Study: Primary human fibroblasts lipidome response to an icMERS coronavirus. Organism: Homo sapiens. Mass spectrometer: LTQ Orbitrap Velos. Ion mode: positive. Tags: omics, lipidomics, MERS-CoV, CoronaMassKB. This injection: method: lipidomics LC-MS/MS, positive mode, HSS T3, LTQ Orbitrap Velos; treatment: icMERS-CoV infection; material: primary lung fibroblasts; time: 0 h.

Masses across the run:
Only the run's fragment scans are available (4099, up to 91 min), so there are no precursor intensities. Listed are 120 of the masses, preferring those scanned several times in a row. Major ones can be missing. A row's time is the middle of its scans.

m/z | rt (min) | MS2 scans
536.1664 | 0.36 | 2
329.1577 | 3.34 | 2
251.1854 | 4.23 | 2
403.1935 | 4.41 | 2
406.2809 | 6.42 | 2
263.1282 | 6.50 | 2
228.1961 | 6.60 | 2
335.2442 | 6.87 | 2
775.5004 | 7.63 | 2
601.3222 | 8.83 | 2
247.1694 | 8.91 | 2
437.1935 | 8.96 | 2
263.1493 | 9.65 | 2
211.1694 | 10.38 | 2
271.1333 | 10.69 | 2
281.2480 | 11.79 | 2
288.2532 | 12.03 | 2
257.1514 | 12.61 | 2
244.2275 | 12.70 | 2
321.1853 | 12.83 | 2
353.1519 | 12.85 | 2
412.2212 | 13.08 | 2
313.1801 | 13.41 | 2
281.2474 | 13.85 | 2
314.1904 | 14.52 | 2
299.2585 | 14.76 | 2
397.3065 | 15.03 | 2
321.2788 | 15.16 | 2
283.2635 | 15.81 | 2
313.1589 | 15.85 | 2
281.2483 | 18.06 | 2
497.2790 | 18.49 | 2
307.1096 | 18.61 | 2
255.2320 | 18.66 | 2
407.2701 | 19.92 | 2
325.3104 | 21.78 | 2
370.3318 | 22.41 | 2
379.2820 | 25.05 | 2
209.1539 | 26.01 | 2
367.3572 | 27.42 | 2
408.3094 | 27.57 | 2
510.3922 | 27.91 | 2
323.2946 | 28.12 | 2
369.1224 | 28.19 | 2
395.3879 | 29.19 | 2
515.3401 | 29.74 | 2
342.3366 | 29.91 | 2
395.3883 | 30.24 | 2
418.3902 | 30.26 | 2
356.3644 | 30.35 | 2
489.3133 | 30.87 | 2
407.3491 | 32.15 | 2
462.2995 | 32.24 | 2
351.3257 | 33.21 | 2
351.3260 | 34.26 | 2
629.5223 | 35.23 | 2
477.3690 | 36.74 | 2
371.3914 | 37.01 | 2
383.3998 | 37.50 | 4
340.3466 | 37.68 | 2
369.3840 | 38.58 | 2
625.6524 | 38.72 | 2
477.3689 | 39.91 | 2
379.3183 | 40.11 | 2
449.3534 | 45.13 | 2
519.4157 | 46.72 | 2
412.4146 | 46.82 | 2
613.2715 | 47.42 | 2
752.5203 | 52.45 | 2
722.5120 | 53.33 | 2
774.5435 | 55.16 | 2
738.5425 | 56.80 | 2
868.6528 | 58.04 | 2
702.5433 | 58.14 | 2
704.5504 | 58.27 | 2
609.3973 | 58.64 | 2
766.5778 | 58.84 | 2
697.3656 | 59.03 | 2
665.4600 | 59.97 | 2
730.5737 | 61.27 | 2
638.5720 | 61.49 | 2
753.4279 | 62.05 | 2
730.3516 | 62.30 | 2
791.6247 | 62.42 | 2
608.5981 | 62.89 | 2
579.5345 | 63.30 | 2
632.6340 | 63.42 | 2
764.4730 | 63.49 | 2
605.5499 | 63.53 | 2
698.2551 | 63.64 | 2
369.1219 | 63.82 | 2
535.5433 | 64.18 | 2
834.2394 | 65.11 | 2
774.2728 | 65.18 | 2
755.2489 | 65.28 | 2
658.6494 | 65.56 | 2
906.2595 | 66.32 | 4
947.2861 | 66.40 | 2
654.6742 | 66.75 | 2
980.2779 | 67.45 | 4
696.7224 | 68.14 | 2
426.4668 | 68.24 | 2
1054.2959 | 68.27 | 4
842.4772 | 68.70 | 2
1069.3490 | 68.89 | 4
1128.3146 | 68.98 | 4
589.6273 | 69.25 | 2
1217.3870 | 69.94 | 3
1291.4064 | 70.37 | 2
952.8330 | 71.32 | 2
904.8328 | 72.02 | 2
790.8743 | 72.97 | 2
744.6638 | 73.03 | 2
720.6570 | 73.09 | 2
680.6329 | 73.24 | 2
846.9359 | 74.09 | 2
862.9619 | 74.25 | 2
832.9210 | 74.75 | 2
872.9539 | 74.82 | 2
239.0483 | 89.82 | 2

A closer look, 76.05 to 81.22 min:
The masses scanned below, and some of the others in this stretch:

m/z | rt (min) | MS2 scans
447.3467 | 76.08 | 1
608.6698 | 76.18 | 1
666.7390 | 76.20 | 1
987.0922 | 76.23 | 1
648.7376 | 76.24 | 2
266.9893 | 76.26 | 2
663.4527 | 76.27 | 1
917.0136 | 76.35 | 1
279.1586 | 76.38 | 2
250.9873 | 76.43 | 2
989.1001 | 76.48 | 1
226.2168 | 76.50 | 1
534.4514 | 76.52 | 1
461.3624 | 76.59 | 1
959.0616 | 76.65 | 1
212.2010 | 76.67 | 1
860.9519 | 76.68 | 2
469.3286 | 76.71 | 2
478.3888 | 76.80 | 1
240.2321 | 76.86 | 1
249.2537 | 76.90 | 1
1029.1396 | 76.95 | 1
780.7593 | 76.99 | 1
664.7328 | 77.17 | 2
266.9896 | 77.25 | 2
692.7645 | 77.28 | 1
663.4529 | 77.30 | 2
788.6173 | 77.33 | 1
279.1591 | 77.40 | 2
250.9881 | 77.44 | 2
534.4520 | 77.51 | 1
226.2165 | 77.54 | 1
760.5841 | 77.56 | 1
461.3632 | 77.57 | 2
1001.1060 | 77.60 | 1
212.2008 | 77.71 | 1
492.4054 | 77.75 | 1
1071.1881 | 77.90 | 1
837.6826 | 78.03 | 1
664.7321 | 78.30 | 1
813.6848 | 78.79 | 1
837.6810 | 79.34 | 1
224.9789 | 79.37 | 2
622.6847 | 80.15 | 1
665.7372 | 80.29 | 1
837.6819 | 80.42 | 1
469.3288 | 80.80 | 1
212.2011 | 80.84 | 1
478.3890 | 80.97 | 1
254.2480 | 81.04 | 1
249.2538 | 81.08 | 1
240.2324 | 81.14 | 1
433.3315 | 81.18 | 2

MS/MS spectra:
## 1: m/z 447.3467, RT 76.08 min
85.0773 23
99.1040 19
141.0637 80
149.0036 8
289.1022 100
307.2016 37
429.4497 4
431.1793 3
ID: Tentative composition C28H47O4+. A better scan would help confirm this. Some main peaks are unassigned, so the spectrum may be mixed.

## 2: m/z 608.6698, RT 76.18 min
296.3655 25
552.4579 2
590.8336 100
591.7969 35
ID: Reads as inorganic or metal-containing ion. A better scan would help confirm this.

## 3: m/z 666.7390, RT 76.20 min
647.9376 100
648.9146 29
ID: Reads as inorganic or metal-containing ion.

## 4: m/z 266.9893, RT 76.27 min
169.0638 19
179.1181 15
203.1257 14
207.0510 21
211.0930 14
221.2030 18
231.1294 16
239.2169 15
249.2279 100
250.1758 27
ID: Reads as inorganic or metal-containing ion. A better scan would help confirm this.

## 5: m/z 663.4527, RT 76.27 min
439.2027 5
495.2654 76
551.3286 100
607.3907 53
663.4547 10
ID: [M+H]+ of C42H63O4P, probably Tris(2,4-di-tert-butylphenyl)phosphate, CC(C)(C)c1ccc(OP(=O)(Oc2ccc(C(C)(C)C)cc2C(C)(C)C)Oc2ccc(C(C)(C)C)cc2C(C)(C)C)c(C(C)(C)C)c1.
Assigned peaks: m/z 439.2027 C26H32O4P+ | m/z 495.2654 C30H40O4P+ | m/z 551.3286 C34H48O4P+ | m/z 607.3907 C38H56O4P+ | m/z 663.4547 precursor
Chance of each structure for C42H63O4P [M+H]+: Tris(2,4-di-tert-butylphenyl)phosphate, CC(C)(C)c1ccc(OP(=O)(Oc2ccc(C(C)(C)C)cc2C(C)(C)C)Oc2ccc(C(C)(C)C)cc2C(C)(C)C)c(C(C)(C)C)c1 0.80 | tris(3,5-ditert-butylphenyl) phosphate, CC(C)(C)c1cc(OP(=O)(Oc2cc(C(C)(C)C)cc(C(C)(C)C)c2)Oc2cc(C(C)(C)C)cc(C(C)(C)C)c2)cc(C(C)(C)C)c1 0.04 | something else 0.16

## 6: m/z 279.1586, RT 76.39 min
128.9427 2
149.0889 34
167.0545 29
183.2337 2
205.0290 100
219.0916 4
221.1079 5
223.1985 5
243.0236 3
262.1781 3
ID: Composition C16H23O4+; not identified further. A better scan would help confirm this. Some main peaks are unassigned, so the spectrum may be mixed.

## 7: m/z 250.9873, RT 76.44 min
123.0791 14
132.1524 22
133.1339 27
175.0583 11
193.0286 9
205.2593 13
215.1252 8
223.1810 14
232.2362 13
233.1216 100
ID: Reads as inorganic or metal-containing ion. A better scan would help confirm this.

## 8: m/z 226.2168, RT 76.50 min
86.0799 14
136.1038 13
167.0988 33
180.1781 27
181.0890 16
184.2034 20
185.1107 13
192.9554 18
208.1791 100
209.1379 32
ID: Tentative composition C14H28NO+. Another ion of the same compound would help confirm this. Some main peaks are unassigned, so the spectrum may be mixed.

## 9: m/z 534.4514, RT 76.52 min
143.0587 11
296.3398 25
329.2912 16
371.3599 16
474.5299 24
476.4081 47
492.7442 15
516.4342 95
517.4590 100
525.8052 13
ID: Tentative composition C33H60NO4+.

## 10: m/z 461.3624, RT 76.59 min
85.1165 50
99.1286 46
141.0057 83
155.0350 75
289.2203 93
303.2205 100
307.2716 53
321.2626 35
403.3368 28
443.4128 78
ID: Tentative composition C29H49O4+. A better scan would help confirm this. Some main peaks are unassigned, so the spectrum may be mixed.

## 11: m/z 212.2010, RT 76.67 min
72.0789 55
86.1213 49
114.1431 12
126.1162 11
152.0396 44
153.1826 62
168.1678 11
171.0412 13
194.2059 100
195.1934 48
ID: Tentative composition C13H26NO+. Some main peaks are unassigned, so the spectrum may be mixed.

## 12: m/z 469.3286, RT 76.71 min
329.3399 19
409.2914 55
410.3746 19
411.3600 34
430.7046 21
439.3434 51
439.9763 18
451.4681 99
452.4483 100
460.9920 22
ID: Tentative composition C28H46NaO4+. A better scan would help confirm this. Some main peaks are unassigned, so the spectrum may be mixed.

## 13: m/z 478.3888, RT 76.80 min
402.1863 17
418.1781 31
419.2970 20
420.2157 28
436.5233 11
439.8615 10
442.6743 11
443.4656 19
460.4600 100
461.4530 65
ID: Tentative composition C29H52NO4+. A better scan would help confirm this. Some main peaks are unassigned, so the spectrum may be mixed.

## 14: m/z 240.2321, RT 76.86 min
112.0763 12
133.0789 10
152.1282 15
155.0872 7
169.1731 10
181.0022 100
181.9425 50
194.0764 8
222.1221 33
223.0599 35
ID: Tentative composition C15H30NO+. Some main peaks are unassigned, so the spectrum may be mixed.

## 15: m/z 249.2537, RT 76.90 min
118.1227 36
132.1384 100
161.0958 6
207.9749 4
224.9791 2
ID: Low-mass fragments fit 132.1384 C7H18NO+, 118.1227 C6H16NO+.

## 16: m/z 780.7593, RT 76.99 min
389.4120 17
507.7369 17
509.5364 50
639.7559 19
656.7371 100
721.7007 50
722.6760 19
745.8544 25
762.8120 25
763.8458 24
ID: Tentative composition C53H98NO2+.

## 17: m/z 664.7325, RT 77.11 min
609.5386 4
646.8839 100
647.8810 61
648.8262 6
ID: Reads as inorganic or metal-containing ion. A better scan would help confirm this.

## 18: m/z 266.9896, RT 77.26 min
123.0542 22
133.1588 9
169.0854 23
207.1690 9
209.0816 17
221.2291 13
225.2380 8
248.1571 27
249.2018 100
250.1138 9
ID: Reads as inorganic or metal-containing ion. A better scan would help confirm this.

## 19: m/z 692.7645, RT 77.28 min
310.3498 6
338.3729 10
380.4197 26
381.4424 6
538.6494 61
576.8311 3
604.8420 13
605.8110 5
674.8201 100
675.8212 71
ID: Reads as inorganic or metal-containing ion.

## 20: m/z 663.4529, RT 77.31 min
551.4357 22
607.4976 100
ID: Composition C42H64O4P+; not identified further. A better scan would help confirm this. Some main peaks are unassigned, so the spectrum may be mixed.

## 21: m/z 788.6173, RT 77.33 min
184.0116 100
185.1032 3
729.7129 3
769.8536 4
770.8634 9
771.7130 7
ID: Tentative composition C44H87NO8P+. A better scan would help confirm this.

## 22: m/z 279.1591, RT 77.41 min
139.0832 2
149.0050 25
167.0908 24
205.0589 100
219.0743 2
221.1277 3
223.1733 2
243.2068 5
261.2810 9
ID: Composition C16H23O4+; not identified further. A better scan would help confirm this. Some main peaks are unassigned, so the spectrum may be mixed.

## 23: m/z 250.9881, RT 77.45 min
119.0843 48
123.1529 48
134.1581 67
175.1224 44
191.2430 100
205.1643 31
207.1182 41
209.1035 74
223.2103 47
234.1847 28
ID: Reads as inorganic or metal-containing ion. A better scan would help confirm this.

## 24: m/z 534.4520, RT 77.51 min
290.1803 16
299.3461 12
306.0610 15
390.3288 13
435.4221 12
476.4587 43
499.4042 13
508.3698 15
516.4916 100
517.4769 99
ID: Tentative composition C33H60NO4+. A better scan would help confirm this.

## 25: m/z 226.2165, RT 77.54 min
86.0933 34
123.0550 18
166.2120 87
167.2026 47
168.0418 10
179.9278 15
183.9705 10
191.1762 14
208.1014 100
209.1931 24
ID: Tentative composition C14H28NO+. Some main peaks are unassigned, so the spectrum may be mixed.

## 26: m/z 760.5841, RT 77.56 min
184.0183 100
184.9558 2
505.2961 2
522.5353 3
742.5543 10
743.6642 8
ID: Composition C42H83NO8P+; not identified further. A better scan would help confirm this. Some main peaks are unassigned, so the spectrum may be mixed.

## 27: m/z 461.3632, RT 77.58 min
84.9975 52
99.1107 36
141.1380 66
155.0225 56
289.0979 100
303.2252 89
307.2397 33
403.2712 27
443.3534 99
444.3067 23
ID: Composition C29H49O4+; not identified further. A better scan would help confirm this. Some main peaks are unassigned, so the spectrum may be mixed.

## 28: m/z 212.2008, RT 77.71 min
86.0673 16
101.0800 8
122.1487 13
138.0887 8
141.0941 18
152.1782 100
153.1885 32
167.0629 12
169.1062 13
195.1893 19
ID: Tentative composition C13H26NO+. Some main peaks are unassigned, so the spectrum may be mixed.

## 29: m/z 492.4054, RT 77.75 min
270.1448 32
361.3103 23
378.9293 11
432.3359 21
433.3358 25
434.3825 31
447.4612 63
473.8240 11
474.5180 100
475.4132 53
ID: Tentative composition C30H54NO4+. A better scan would help confirm this. Some main peaks are unassigned, so the spectrum may be mixed.

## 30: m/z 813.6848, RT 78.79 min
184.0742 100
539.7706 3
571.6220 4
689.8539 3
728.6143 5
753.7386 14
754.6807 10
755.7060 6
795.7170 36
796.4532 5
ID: Fragments are those of a sphingomyelin. Mass fits SM 42:2;O2, C47H93N2O6P, as [M+H]+. Only the total of carbons and double bonds is known.
Assigned peaks: m/z 184.0742 C5H15NO4P+ | m/z 728.6143 C46H83NO3P+ | m/z 754.6807 C46H93NO4P+

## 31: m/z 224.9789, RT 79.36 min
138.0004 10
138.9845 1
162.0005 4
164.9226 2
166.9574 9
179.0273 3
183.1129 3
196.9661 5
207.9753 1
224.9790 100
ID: Unassigned.

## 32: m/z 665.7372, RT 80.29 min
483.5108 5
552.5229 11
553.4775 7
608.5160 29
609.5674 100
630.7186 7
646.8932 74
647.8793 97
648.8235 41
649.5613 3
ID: Reads as inorganic or metal-containing ion.

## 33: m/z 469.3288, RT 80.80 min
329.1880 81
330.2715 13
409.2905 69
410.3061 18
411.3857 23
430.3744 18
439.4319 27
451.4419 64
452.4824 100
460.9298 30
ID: Tentative composition C28H46NaO4+. Another ion of the same compound would help confirm this. Some main peaks are unassigned, so the spectrum may be mixed.

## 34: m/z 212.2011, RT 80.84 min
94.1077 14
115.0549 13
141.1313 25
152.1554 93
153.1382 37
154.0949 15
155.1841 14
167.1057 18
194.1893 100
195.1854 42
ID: Tentative composition C13H26NO+.
Assigned peaks: m/z 194.1893 C13H24N+

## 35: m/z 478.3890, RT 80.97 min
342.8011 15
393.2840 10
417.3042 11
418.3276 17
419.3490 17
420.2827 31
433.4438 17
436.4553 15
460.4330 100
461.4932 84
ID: Tentative composition C29H52NO4+. A better scan would help confirm this. Some main peaks are unassigned, so the spectrum may be mixed.

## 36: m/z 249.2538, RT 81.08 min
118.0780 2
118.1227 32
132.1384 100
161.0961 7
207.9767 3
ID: Low-mass fragments fit 132.1384 C7H18NO+, 118.1227 C6H16NO+.

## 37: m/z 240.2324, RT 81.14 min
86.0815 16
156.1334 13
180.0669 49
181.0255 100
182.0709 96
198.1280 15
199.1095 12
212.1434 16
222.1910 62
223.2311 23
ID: Tentative composition C15H30NO+. A better scan would help confirm this. Some main peaks are unassigned, so the spectrum may be mixed.

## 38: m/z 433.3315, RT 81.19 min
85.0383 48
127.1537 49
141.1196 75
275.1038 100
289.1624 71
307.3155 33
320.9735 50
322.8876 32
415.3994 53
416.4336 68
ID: Tentative composition C27H45O4+. A better scan would help confirm this. Some main peaks are unassigned, so the spectrum may be mixed.

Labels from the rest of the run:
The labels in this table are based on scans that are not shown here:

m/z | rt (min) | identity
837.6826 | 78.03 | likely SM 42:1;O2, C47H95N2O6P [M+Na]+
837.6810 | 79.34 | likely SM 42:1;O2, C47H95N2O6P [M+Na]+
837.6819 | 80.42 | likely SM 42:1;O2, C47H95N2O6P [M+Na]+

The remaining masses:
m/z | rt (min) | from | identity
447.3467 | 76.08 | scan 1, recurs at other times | tentatively C28H47O4+ (the spectrum may be mixed) (perhaps background, or a peak's tail)
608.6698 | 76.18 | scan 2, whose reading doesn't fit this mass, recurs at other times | not assigned (perhaps background, or a peak's tail)
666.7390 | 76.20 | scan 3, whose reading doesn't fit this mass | not assigned
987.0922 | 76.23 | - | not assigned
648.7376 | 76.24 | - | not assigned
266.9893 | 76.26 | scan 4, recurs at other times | probably an inorganic or metal-containing ion (perhaps background, or a peak's tail)
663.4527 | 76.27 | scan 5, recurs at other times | likely Tris(2,4-di-tert-butylphenyl)phosphate, C42H63O4P [M+H]+, usually a lab contaminant (perhaps background, or a peak's tail)
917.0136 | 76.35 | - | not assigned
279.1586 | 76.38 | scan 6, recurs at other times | probably C16H23O4+ (the spectrum may be mixed) (perhaps background, or a peak's tail)
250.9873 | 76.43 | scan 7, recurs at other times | probably an inorganic or metal-containing ion (perhaps background, or a peak's tail)
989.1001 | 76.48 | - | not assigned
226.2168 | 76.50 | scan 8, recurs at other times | tentatively C14H28NO+ (the spectrum may be mixed) (perhaps background, or a peak's tail)
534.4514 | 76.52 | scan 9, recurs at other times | tentatively C33H60NO4+ (perhaps background, or a peak's tail)
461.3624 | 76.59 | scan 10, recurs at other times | tentatively C29H49O4+ (the spectrum may be mixed) (perhaps background, or a peak's tail)
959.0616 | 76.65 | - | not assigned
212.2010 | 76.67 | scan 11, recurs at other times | tentatively C13H26NO+ (the spectrum may be mixed) (perhaps background, or a peak's tail)
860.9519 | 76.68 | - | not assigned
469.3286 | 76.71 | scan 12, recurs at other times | tentatively C28H46NaO4+ (the spectrum may be mixed) (perhaps background, or a peak's tail)
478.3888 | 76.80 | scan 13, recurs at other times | tentatively C29H52NO4+ (the spectrum may be mixed) (perhaps background, or a peak's tail)
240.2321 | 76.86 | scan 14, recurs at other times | tentatively C15H30NO+ (the spectrum may be mixed) (perhaps background, or a peak's tail)
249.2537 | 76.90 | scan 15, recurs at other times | not assigned (perhaps background, or a peak's tail)
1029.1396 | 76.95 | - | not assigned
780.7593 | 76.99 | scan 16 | tentatively C53H98NO2+
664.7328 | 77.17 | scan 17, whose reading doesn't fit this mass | not assigned
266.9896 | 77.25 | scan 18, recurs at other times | probably an inorganic or metal-containing ion (perhaps background, or a peak's tail)
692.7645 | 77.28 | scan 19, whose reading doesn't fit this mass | not assigned
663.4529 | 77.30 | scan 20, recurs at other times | probably C42H64O4P+ (the spectrum may be mixed) (perhaps background, or a peak's tail)
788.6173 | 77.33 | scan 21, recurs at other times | tentatively C44H87NO8P+ (perhaps background, or a peak's tail)
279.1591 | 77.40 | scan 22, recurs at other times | probably C16H23O4+ (the spectrum may be mixed) (perhaps background, or a peak's tail)
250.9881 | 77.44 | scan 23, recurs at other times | probably an inorganic or metal-containing ion (perhaps background, or a peak's tail)
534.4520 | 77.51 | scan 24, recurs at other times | tentatively C33H60NO4+ (perhaps background, or a peak's tail)
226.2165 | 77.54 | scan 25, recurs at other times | tentatively C14H28NO+ (the spectrum may be mixed) (perhaps background, or a peak's tail)
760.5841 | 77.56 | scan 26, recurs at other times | probably C42H83NO8P+ (the spectrum may be mixed) (perhaps background, or a peak's tail)
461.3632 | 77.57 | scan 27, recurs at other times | probably C29H49O4+ (the spectrum may be mixed) (perhaps background, or a peak's tail)
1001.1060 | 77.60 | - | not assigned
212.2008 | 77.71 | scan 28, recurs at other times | tentatively C13H26NO+ (the spectrum may be mixed) (perhaps background, or a peak's tail)
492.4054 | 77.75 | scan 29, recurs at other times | tentatively C30H54NO4+ (the spectrum may be mixed) (perhaps background, or a peak's tail)
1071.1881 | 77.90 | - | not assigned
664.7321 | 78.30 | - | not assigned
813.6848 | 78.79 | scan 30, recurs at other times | SM 42:2;O2, C47H93N2O6P [M+H]+ (perhaps background, or a peak's tail)
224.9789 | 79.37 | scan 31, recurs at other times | not assigned (perhaps background, or a peak's tail)
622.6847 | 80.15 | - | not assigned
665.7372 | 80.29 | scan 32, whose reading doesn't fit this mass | not assigned
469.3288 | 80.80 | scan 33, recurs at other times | tentatively C28H46NaO4+ (the spectrum may be mixed) (perhaps background, or a peak's tail)
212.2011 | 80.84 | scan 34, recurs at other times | tentatively C13H26NO+ (perhaps background, or a peak's tail)
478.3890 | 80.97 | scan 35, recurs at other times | tentatively C29H52NO4+ (the spectrum may be mixed) (perhaps background, or a peak's tail)
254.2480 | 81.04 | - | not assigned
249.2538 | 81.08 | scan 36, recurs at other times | not assigned (perhaps background, or a peak's tail)
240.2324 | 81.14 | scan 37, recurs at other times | tentatively C15H30NO+ (the spectrum may be mixed) (perhaps background, or a peak's tail)
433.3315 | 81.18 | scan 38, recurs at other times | tentatively C27H45O4+ (the spectrum may be mixed) (perhaps background, or a peak's tail)